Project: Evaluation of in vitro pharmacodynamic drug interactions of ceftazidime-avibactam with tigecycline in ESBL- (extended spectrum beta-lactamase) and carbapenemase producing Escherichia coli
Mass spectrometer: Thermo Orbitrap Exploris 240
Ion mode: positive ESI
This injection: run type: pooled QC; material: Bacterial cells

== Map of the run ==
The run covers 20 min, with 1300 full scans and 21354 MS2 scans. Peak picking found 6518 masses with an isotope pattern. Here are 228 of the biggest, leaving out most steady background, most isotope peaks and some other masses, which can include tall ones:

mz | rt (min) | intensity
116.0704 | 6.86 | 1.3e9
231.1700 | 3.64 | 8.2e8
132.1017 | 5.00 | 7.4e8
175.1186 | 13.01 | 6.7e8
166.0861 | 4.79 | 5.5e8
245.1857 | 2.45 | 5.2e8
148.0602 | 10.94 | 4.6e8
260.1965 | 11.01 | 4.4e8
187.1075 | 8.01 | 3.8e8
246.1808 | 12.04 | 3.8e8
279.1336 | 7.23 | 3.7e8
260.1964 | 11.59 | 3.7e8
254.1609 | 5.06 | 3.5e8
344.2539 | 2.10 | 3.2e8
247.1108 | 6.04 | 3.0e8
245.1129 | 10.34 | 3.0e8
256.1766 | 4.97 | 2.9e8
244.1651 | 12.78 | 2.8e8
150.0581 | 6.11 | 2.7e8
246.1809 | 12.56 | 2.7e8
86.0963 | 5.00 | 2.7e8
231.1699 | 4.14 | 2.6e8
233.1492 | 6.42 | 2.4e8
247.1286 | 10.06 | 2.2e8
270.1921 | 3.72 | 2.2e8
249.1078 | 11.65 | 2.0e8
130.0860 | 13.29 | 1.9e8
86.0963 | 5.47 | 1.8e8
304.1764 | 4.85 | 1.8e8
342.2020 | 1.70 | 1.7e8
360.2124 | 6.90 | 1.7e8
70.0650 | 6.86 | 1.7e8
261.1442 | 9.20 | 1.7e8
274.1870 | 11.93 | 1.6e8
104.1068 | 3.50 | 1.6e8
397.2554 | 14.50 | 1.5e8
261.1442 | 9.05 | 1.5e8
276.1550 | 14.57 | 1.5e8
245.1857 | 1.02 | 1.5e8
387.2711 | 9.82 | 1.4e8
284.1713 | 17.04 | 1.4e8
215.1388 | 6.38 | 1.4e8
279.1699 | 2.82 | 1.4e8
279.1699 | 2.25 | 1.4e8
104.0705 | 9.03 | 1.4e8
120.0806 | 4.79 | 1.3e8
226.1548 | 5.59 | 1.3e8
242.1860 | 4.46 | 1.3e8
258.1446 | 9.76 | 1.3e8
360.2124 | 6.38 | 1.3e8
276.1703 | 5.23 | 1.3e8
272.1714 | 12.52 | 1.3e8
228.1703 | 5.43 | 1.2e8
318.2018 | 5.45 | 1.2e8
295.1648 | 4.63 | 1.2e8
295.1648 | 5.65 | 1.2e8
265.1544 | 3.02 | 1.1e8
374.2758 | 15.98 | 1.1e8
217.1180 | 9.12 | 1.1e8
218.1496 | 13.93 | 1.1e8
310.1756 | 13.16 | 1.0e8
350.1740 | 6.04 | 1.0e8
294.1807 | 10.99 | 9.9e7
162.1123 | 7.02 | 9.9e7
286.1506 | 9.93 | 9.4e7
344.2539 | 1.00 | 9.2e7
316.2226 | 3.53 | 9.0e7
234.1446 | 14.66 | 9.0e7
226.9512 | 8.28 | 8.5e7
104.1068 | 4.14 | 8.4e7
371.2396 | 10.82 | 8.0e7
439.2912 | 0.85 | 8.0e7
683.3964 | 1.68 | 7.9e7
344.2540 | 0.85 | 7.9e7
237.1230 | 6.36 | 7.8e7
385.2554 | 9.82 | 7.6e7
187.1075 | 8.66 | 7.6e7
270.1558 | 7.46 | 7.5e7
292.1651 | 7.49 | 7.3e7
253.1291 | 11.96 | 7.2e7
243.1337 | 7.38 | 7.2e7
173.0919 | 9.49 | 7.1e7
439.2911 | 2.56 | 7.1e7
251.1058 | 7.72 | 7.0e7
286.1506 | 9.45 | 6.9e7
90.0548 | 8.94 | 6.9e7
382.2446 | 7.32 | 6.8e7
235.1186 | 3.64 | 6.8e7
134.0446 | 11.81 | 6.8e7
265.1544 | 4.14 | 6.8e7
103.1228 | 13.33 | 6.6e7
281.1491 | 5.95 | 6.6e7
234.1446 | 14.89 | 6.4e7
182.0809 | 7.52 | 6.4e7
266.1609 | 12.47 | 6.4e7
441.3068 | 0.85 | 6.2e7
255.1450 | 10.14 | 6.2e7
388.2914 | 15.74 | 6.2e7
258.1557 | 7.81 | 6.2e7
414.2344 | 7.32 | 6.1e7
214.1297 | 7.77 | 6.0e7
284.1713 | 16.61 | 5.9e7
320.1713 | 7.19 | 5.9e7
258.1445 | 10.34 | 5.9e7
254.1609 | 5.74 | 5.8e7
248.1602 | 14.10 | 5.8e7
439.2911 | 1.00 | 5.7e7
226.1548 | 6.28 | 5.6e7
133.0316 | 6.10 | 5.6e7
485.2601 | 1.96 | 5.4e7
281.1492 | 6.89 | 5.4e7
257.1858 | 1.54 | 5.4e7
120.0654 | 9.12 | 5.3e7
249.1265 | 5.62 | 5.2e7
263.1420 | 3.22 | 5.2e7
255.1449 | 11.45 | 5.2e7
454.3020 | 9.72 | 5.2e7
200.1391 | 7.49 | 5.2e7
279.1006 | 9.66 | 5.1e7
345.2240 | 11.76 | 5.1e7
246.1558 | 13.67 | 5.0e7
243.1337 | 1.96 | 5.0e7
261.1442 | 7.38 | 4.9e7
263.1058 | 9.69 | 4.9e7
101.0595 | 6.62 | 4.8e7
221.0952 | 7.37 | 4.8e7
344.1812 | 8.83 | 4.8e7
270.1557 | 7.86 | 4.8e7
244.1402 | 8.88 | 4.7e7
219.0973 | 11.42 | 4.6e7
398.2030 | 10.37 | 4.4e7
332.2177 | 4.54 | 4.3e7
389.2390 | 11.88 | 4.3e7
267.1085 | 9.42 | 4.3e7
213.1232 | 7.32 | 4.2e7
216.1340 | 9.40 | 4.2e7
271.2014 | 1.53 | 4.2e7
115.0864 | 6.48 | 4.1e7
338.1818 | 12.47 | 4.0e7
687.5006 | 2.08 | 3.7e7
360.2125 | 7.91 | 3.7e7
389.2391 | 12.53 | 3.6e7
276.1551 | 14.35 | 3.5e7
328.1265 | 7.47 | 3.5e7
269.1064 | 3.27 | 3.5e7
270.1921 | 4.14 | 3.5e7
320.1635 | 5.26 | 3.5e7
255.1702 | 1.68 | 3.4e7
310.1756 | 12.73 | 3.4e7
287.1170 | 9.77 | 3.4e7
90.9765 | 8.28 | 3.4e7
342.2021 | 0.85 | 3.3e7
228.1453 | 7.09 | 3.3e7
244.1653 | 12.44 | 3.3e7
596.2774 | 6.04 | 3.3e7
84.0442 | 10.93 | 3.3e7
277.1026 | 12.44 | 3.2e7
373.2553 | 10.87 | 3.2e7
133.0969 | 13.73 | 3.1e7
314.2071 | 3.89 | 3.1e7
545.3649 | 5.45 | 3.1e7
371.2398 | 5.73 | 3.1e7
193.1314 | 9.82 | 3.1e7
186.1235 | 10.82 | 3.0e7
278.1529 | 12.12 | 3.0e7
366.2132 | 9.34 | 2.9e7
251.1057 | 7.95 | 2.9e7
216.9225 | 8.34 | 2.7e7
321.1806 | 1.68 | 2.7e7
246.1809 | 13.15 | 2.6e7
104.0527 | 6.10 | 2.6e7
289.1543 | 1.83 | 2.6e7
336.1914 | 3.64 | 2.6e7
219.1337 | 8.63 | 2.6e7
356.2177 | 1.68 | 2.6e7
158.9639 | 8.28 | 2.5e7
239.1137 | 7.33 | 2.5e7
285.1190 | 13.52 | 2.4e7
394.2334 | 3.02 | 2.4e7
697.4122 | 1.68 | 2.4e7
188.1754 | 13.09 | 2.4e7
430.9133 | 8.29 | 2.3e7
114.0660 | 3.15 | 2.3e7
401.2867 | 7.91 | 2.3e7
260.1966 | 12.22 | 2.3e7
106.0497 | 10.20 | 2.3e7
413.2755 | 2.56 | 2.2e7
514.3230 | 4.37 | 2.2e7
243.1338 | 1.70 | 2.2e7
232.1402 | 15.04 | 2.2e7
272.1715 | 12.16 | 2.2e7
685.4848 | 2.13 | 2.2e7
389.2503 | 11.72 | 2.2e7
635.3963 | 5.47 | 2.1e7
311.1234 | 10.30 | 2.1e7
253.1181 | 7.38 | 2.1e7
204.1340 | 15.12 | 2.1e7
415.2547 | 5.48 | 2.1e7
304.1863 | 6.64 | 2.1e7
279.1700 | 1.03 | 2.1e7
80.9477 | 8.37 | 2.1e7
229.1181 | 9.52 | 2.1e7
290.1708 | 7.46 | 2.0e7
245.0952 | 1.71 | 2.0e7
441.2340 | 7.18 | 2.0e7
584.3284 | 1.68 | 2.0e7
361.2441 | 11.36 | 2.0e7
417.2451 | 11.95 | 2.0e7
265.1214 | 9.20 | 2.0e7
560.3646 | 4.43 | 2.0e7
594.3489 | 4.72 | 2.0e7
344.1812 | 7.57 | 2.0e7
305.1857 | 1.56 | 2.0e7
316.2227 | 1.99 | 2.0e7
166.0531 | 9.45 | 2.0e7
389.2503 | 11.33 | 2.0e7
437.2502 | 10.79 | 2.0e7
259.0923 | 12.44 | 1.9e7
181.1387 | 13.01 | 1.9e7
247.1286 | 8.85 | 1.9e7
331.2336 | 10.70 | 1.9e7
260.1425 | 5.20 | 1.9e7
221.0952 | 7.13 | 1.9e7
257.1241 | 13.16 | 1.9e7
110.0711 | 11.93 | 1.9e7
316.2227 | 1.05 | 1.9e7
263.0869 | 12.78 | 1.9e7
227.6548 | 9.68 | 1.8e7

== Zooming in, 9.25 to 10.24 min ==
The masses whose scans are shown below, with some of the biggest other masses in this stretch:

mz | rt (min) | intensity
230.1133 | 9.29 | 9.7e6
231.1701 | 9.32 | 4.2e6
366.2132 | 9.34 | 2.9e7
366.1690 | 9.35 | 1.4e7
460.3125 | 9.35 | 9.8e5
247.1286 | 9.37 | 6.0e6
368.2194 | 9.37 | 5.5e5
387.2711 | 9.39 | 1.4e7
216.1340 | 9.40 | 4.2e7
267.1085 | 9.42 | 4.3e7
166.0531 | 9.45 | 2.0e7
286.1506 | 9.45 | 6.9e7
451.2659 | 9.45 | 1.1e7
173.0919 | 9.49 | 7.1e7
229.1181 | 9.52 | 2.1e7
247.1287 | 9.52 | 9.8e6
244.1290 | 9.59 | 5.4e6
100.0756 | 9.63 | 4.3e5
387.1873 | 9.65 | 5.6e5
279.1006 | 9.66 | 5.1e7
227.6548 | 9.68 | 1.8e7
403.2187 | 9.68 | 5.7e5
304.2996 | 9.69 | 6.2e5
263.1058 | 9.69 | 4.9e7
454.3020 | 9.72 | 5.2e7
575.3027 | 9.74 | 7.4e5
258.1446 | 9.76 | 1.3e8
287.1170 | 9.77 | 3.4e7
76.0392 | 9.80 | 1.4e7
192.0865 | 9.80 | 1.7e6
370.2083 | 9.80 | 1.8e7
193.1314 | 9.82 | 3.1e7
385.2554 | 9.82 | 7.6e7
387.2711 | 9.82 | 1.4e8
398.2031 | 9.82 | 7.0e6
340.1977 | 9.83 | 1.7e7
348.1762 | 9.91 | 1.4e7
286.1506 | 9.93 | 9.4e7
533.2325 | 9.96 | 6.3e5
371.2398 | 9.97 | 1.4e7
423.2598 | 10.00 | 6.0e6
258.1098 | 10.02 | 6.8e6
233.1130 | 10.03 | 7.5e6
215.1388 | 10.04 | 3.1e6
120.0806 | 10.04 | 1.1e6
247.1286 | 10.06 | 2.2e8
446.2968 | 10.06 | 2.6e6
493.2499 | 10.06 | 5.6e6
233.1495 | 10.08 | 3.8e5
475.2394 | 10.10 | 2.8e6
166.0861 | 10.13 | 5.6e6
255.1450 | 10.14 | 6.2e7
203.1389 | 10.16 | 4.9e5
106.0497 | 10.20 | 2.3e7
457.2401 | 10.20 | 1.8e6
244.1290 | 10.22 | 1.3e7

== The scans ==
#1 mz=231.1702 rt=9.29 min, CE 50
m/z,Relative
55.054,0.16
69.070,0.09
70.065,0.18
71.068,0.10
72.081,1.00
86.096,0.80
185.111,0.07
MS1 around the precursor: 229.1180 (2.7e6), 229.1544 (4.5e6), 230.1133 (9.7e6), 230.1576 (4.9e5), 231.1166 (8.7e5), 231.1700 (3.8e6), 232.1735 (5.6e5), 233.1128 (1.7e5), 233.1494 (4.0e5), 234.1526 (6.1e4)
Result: Likely Valylleucine, CC(C)CC(NC(=O)C(N)C(C)C)C(=O)O or a close isomer (C11H22N2O3, [M+H]+). Estimated probability 0.81. Class: Carboxylic acids and derivatives.
Annotated peaks:
- 55.054 C4H7+
- 69.070 C5H9+
- 70.065 C4H8N+
- 72.081 C4H10N+
- 86.096 C5H12N+
Structure candidates for C11H22N2O3 [M+H]+, most likely first:
- Valylleucine, CC(C)CC(NC(=O)C(N)C(C)C)C(=O)O: 28%
- ValylIsoleucine, CCC(C)C(NC(=O)C(N)C(C)C)C(=O)O: 4%
- something else: 68%

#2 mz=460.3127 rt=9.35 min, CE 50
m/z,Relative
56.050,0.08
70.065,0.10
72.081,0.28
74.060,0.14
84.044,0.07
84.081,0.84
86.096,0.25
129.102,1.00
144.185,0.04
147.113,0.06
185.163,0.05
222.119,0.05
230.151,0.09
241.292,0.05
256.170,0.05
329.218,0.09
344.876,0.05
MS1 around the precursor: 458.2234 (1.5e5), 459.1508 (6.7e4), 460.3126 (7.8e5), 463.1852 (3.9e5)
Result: C21H42N5O6+; most likely C21H41N5O6 as [M+H]+. No structure assigned. Estimated probability 0.88.
Annotated peaks:
- 56.050 C3H6N+
- 70.065 C4H8N+
- 72.081 C4H10N+
- 74.060 C3H8NO+
- 84.044 C4H6NO+
- 84.081 C5H10N+
- 86.096 C5H12N+
- 129.102 C6H13N2O+
- 147.113 C6H15N2O2+
- 222.119 C6H16N5O4+
- 230.151 C10H20N3O3+
- 329.218 C15H29N4O4+
Structure candidates for C21H41N5O6 [M+H]+, most likely first:
- CC(C)CC(NC(=O)C(NC(=O)C(N)CCCCN)C(C)C)C(=O)NC(C(=O)O)C(C)O (in silico): 8%
- CCC(C)C(NC(=O)C(NC(=O)C(N)CCCCN)C(C)C)C(=O)NC(C(=O)O)C(C)O (in silico): 3%
- something else: 89%

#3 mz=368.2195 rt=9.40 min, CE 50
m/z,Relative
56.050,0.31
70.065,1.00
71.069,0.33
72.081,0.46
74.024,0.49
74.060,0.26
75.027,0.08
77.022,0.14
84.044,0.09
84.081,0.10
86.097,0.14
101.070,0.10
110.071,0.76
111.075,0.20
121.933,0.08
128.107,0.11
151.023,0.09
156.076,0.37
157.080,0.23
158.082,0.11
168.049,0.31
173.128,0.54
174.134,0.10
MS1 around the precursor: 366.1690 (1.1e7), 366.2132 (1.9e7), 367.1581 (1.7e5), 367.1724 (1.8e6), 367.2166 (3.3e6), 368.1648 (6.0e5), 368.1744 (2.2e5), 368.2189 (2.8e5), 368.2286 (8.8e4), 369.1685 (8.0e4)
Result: By mass alone: 173.128 C8H17N2O2+, 156.076 C6H10N3O2+, 128.107 C7H14NO+, 110.071 C5H8N3+, 101.070 C4H9N2O+, 86.097 C5H12N+, 84.081 C5H10N+, 84.044 C4H6NO+, 74.060 C3H8NO+, 74.024 C2H4NO2+, 72.081 C4H10N+, 70.065 C4H8N+, 56.050 C3H6N+. Possible markers: 110.071 (histidine immonium), 70.065 (proline immonium). The spectrum may be mixed.

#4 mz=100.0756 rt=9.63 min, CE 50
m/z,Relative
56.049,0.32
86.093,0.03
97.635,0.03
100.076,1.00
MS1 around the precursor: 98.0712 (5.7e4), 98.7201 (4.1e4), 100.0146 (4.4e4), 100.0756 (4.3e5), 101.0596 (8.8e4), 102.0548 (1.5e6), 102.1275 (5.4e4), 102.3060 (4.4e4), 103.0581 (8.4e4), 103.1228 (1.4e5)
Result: The ion is C5H10NO+. Estimated probability 0.99.
Annotated peaks:
- 56.049 C3H6N+ (C2H4O lost)
- 100.076 precursor

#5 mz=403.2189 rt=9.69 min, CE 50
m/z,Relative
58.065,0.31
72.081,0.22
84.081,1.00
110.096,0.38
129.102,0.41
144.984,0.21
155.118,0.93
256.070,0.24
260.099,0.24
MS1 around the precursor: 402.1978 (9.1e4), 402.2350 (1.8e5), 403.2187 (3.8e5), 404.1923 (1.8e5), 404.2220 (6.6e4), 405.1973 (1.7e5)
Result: By mass alone: 155.118 C8H15N2O+, 129.102 C6H13N2O+, 110.096 C7H12N+, 84.081 C5H10N+, 72.081 C4H10N+, 58.065 C3H8N+. Possible markers: 84.081 (lysine or pipecolate immonium).

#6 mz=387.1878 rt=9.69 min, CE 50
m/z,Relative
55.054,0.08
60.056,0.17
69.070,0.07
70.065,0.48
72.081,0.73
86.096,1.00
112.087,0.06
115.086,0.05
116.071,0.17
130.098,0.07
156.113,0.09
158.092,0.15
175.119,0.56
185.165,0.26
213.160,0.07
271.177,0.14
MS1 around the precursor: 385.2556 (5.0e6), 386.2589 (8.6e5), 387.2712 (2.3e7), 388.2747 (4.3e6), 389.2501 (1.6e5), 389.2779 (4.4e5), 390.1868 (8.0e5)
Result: By mass alone: 158.092 C6H12N3O2+, 156.113 C7H14N3O+, 130.098 C5H12N3O+, 116.071 C5H10NO2+, 115.086 C5H11N2O+, 112.087 C5H10N3+, 86.096 C5H12N+, 72.081 C4H10N+, 70.065 C4H8N+, 69.070 C5H9+, 55.054 C4H7+. Possible markers: 86.096 (leucine or isoleucine immonium), 70.065 (proline immonium). Candidate ion formulas, none certain: C17H31N4O2S2+ 0.10. The spectrum may be mixed.

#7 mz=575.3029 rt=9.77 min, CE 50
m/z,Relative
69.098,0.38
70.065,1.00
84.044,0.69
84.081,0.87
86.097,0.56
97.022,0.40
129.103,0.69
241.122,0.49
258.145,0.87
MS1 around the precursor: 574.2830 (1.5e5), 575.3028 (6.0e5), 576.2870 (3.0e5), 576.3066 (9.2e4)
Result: Ion formula probably C24H43N6O10+. Estimated probability 0.68.
Annotated peaks:
- 70.065 C4H8N+
- 84.044 C4H6NO+
- 84.081 C5H10N+
- 86.097 C5H12N+
- 129.103 C6H13N2O+
- 241.122 C16H17O2+
- 258.145 C11H20N3O4+

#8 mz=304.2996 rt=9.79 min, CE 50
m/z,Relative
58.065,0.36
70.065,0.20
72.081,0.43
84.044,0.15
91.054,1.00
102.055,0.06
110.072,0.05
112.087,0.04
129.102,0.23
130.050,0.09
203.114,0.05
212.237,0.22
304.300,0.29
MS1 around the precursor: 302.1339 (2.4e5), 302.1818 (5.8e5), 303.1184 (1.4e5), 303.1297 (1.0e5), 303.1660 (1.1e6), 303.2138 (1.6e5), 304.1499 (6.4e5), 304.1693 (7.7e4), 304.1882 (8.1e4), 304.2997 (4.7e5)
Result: Likely Benzododecinium, CCCCCCCCCCCC[N+](C)(C)Cc1ccccc1 or a close isomer (C21H38N, [M]+). Estimated probability 0.89. The spectrum may be mixed.
Annotated peaks:
- 58.065 C3H8N+
- 70.065 C4H8N+
- 72.081 C4H10N+
- 91.054 C7H7+
- 212.237 C14H30N+ (C7H8 lost)
- 304.300 precursor

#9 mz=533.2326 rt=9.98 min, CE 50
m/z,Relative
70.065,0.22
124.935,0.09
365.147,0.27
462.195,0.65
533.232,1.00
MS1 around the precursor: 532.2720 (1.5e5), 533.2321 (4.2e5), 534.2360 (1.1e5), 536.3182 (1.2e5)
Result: C22H34N6NaO8+; most likely C22H34N6O8 as [M+Na]+. No structure assigned. This scan alone may not settle the call. Estimated probability 0.90.
Annotated peaks:
- 70.065 C4H8N+
- 365.147 C19H22N2NaO4+
- 462.195 C19H29N5NaO7+ (C3H5NO lost)
- 533.232 precursor

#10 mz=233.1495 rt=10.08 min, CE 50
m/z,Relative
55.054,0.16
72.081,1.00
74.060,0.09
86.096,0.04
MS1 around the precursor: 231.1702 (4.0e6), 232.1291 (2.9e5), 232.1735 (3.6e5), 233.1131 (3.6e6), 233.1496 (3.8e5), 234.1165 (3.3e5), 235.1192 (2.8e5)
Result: C10H21N2O4+; most likely C10H20N2O4 as [M+H]+. No structure assigned. This scan alone may not settle the call. Estimated probability 0.92. The spectrum may be mixed.
Annotated peaks:
- 55.054 C4H7+
- 72.081 C4H10N+
- 74.060 C3H8NO+
- 86.096 C5H12N+

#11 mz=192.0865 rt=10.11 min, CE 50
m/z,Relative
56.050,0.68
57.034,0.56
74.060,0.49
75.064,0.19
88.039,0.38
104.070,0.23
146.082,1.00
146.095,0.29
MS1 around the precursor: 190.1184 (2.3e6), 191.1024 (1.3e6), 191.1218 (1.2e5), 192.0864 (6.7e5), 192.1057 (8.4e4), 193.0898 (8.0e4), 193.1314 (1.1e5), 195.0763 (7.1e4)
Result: C7H14NO5+; most likely C7H13NO5 as [M+H]+. No structure assigned. Estimated probability 0.92. Class: Carboxylic acids and derivatives.
Annotated peaks:
- 56.050 C3H6N+
- 57.034 C3H5O+
- 74.060 C3H8NO+
- 88.039 C3H6NO2+
- 104.070 C4H10NO2+ (C3H4O3 lost)
- 146.082 C6H12NO3+ (CH2O2 lost)
Structure candidates for C7H13NO5 [M+H]+, most likely first:
- CC(NC(C(=O)O)C(C)O)C(=O)O: 21%
- CC(CO)NC(CC(=O)O)C(=O)O: 8%
- N-lactoylthreonine, CC(O)C(=O)NC(C(=O)O)C(C)O: 7%
- something else: 64%

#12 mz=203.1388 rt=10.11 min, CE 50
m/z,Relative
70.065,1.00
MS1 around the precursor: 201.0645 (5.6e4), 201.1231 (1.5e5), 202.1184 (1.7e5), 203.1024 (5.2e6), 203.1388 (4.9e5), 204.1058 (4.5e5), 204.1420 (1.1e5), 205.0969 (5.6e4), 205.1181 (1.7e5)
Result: The ion is C9H19N2O3+. Estimated probability 0.99.
Annotated peaks:
- 70.065 C4H8N+

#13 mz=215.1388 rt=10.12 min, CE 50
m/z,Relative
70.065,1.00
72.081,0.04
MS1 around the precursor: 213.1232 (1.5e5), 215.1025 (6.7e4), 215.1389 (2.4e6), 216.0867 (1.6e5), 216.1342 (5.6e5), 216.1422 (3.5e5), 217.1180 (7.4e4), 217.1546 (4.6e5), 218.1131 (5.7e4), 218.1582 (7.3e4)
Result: The ion is C10H19N2O3+. Estimated probability 1.00. Class: Carboxylic acids and derivatives. Possibly formed in the source.
Annotated peaks:
- 70.065 C4H8N+
- 72.081 C4H10N+

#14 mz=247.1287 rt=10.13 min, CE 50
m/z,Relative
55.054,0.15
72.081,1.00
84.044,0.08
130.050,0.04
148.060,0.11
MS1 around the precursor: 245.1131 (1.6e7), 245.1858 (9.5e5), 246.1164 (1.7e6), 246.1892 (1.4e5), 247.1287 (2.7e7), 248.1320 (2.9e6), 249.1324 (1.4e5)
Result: C10H18N2O5, seen as [M+H]+. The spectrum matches Val-Glu, CC(C)C(N)C(=O)NC(CCC(=O)O)C(=O)O (MSI level 2).
Annotated peaks:
- 55.054 C4H7+
- 72.081 C4H10N+ valine immonium
- 84.044 C4H6NO+
- 130.050 C5H8NO3+
- 148.060 C5H10NO4+ (piece *NC(CCC(=O)O)C(=O)O)

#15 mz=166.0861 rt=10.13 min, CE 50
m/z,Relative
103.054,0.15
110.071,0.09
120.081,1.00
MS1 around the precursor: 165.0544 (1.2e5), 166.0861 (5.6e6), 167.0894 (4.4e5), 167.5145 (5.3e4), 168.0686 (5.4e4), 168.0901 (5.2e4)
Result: C9H12NO2+; most likely C9H11NO2 as [M+H]+. No structure assigned. Estimated probability 1.00.
Annotated peaks:
- 103.054 C8H7+ (CH5NO2 lost)
- 120.081 C8H10N+ (CH2O2 lost)
Structure candidates for C9H11NO2 [M+H]+, most likely first:
- Phenylalanine, NC(Cc1ccccc1)C(=O)O: 37%
- something else: 63%

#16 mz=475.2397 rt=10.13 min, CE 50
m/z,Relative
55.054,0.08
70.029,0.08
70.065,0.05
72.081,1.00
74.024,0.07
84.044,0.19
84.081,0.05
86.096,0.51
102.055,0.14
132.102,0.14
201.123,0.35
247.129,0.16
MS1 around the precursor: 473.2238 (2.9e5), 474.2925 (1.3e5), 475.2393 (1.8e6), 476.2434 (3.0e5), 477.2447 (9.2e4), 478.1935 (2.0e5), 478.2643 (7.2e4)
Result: The ion is C20H35N4O9+. Estimated probability 1.00.
Annotated peaks:
- 55.054 C4H7+
- 70.029 C3H4NO+
- 70.065 C4H8N+
- 72.081 C4H10N+
- 74.024 C2H4NO2+
- 84.044 C4H6NO+
- 84.081 C5H10N+
- 86.096 C5H12N+
- 102.055 C4H8NO2+
- 132.102 C6H14NO2+
- 201.123 C9H17N2O3+
- 247.129 C10H19N2O5+

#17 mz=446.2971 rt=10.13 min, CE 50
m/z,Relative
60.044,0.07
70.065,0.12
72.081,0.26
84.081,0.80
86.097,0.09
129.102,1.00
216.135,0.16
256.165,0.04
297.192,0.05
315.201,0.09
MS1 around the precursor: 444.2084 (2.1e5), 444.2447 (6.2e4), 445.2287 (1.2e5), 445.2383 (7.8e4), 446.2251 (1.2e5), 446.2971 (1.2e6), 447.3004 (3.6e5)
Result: C20H40N5O6+; most likely C20H39N5O6 as [M+H]+. No structure assigned. Estimated probability 0.99.
Annotated peaks:
- 60.044 C2H6NO+
- 70.065 C4H8N+
- 72.081 C4H10N+
- 84.081 C5H10N+
- 86.097 C5H12N+
- 129.102 C6H13N2O+
- 216.135 C9H18N3O3+
- 256.165 C12H22N3O3+
- 297.192 C14H25N4O3+
- 315.201 C14H27N4O4+

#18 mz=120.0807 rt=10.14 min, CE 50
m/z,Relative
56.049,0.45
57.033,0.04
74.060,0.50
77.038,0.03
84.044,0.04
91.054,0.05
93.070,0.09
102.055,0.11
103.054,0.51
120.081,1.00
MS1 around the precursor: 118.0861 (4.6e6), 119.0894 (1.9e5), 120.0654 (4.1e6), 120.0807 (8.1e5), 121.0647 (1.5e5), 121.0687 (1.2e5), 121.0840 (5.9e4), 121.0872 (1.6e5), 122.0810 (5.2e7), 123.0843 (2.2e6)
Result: The ion is C8H10N+. Estimated probability 1.00.
Annotated peaks:
- 56.049 C3H6N+ (C5H4 lost)
- 77.038 C6H5+ (C2H5N lost)
- 91.054 C7H7+ (CH3N lost)
- 93.070 C7H9+ (HCN lost)
- 103.054 C8H7+ (NH3 lost)
- 120.081 precursor

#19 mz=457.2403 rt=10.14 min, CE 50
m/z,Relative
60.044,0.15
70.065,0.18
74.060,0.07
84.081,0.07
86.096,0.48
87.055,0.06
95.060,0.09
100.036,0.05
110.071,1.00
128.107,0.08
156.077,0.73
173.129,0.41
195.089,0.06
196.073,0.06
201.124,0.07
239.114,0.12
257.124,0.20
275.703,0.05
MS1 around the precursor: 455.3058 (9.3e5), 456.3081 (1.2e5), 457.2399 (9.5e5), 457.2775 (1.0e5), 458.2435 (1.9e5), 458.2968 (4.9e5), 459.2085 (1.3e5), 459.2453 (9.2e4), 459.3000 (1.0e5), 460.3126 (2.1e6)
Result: C19H33N6O7+; most likely C19H32N6O7 as [M+H]+. No structure assigned. Estimated probability 1.00. Class: Polypeptides.
Annotated peaks:
- 60.044 C2H6NO+
- 70.065 C4H8N+
- 74.060 C3H8NO+
- 84.081 C5H10N+
- 86.096 C5H12N+
- 87.055 C3H7N2O+
- 95.060 C5H7N2+
- 110.071 C5H8N3+
- 128.107 C7H14NO+
- 156.077 C6H10N3O2+
- 173.129 C8H17N2O2+
- 201.124 C9H17N2O3+
- 239.114 C10H15N4O3+
- 257.124 C10H17N4O4+
Structure candidates for C19H32N6O7 [M+H]+, most likely first:
- CC(C)CC(NC(=O)C(N)CO)C(=O)NC(C(=O)NC(Cc1cnc[nH]1)C(=O)O)C(C)O (in silico): 7%
- CCC(C)C(NC(=O)C(N)CO)C(=O)NC(C(=O)NC(Cc1cnc[nH]1)C(=O)O)C(C)O (in silico): 6%
- something else: 87%

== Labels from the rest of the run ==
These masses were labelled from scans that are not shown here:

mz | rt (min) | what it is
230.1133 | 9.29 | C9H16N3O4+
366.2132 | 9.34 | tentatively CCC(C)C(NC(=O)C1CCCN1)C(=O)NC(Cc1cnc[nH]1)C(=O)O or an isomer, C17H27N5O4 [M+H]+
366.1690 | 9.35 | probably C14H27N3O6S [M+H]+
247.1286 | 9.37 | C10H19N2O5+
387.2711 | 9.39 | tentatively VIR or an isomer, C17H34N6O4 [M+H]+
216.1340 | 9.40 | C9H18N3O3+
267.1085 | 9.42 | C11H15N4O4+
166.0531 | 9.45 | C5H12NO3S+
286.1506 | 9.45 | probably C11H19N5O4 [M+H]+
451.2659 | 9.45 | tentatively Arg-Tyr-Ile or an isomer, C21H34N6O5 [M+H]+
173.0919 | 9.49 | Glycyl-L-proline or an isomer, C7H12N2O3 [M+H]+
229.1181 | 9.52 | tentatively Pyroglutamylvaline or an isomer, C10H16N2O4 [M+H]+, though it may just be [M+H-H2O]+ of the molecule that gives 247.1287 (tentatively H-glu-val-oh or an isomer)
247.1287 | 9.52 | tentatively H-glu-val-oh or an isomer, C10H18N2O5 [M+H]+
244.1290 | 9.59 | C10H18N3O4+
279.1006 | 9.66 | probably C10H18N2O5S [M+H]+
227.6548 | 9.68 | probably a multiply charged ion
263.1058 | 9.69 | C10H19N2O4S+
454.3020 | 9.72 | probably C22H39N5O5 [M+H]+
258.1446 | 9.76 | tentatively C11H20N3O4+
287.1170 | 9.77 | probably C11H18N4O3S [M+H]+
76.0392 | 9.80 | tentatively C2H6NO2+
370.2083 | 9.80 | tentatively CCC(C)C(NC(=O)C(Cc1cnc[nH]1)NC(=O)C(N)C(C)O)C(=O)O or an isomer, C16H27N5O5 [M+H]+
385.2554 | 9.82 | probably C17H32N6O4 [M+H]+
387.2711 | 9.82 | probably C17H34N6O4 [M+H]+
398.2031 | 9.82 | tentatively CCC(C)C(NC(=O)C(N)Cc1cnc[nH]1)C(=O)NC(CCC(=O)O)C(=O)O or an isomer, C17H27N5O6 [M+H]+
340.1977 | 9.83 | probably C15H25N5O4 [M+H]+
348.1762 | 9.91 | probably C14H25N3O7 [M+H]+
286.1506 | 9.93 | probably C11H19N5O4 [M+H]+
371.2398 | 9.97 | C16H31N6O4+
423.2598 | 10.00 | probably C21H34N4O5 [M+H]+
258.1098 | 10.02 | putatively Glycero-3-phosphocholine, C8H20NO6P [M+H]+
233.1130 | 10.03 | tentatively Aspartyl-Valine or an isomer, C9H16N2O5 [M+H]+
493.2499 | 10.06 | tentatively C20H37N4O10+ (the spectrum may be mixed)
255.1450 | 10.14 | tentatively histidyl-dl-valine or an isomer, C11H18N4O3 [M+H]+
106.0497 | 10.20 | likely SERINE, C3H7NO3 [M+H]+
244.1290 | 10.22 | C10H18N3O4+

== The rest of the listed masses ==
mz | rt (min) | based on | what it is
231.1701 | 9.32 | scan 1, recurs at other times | likely Valylleucine or an isomer, C11H22N2O3 [M+H]+ (perhaps background, or a peak's tail)
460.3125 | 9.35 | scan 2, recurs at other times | probably C21H41N5O6 [M+H]+ (perhaps background, or a peak's tail)
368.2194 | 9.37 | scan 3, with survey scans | probably an isotope peak of 366.2132
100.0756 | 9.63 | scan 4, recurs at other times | C5H10NO+ (perhaps background, or a peak's tail)
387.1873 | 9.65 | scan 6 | not assigned
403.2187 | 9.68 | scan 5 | not assigned
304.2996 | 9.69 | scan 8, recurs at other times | likely Benzododecinium or an isomer, C21H38N [M]+ (the spectrum may be mixed), usually a lab contaminant (perhaps background, or a peak's tail)
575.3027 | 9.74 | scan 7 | tentatively C24H43N6O10+
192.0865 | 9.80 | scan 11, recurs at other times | probably C7H13NO5 [M+H]+ (perhaps background, or a peak's tail)
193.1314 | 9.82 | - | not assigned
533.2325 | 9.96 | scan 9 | probably C22H34N6O8 [M+Na]+
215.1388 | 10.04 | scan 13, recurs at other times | C10H19N2O3+ (perhaps background, or a peak's tail)
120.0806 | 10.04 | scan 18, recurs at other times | C8H10N+ (perhaps background, or a peak's tail)
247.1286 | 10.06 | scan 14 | putatively Val-Glu, C10H18N2O5 [M+H]+
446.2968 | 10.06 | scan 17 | probably C20H39N5O6 [M+H]+
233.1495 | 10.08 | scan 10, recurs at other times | probably C10H20N2O4 [M+H]+ (the spectrum may be mixed) (perhaps background, or a peak's tail)
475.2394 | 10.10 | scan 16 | C20H35N4O9+
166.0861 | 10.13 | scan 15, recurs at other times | probably C9H11NO2 [M+H]+ (perhaps background, or a peak's tail)
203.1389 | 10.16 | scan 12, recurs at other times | C9H19N2O3+ (perhaps background, or a peak's tail)
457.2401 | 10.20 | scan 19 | probably C19H32N6O7 [M+H]+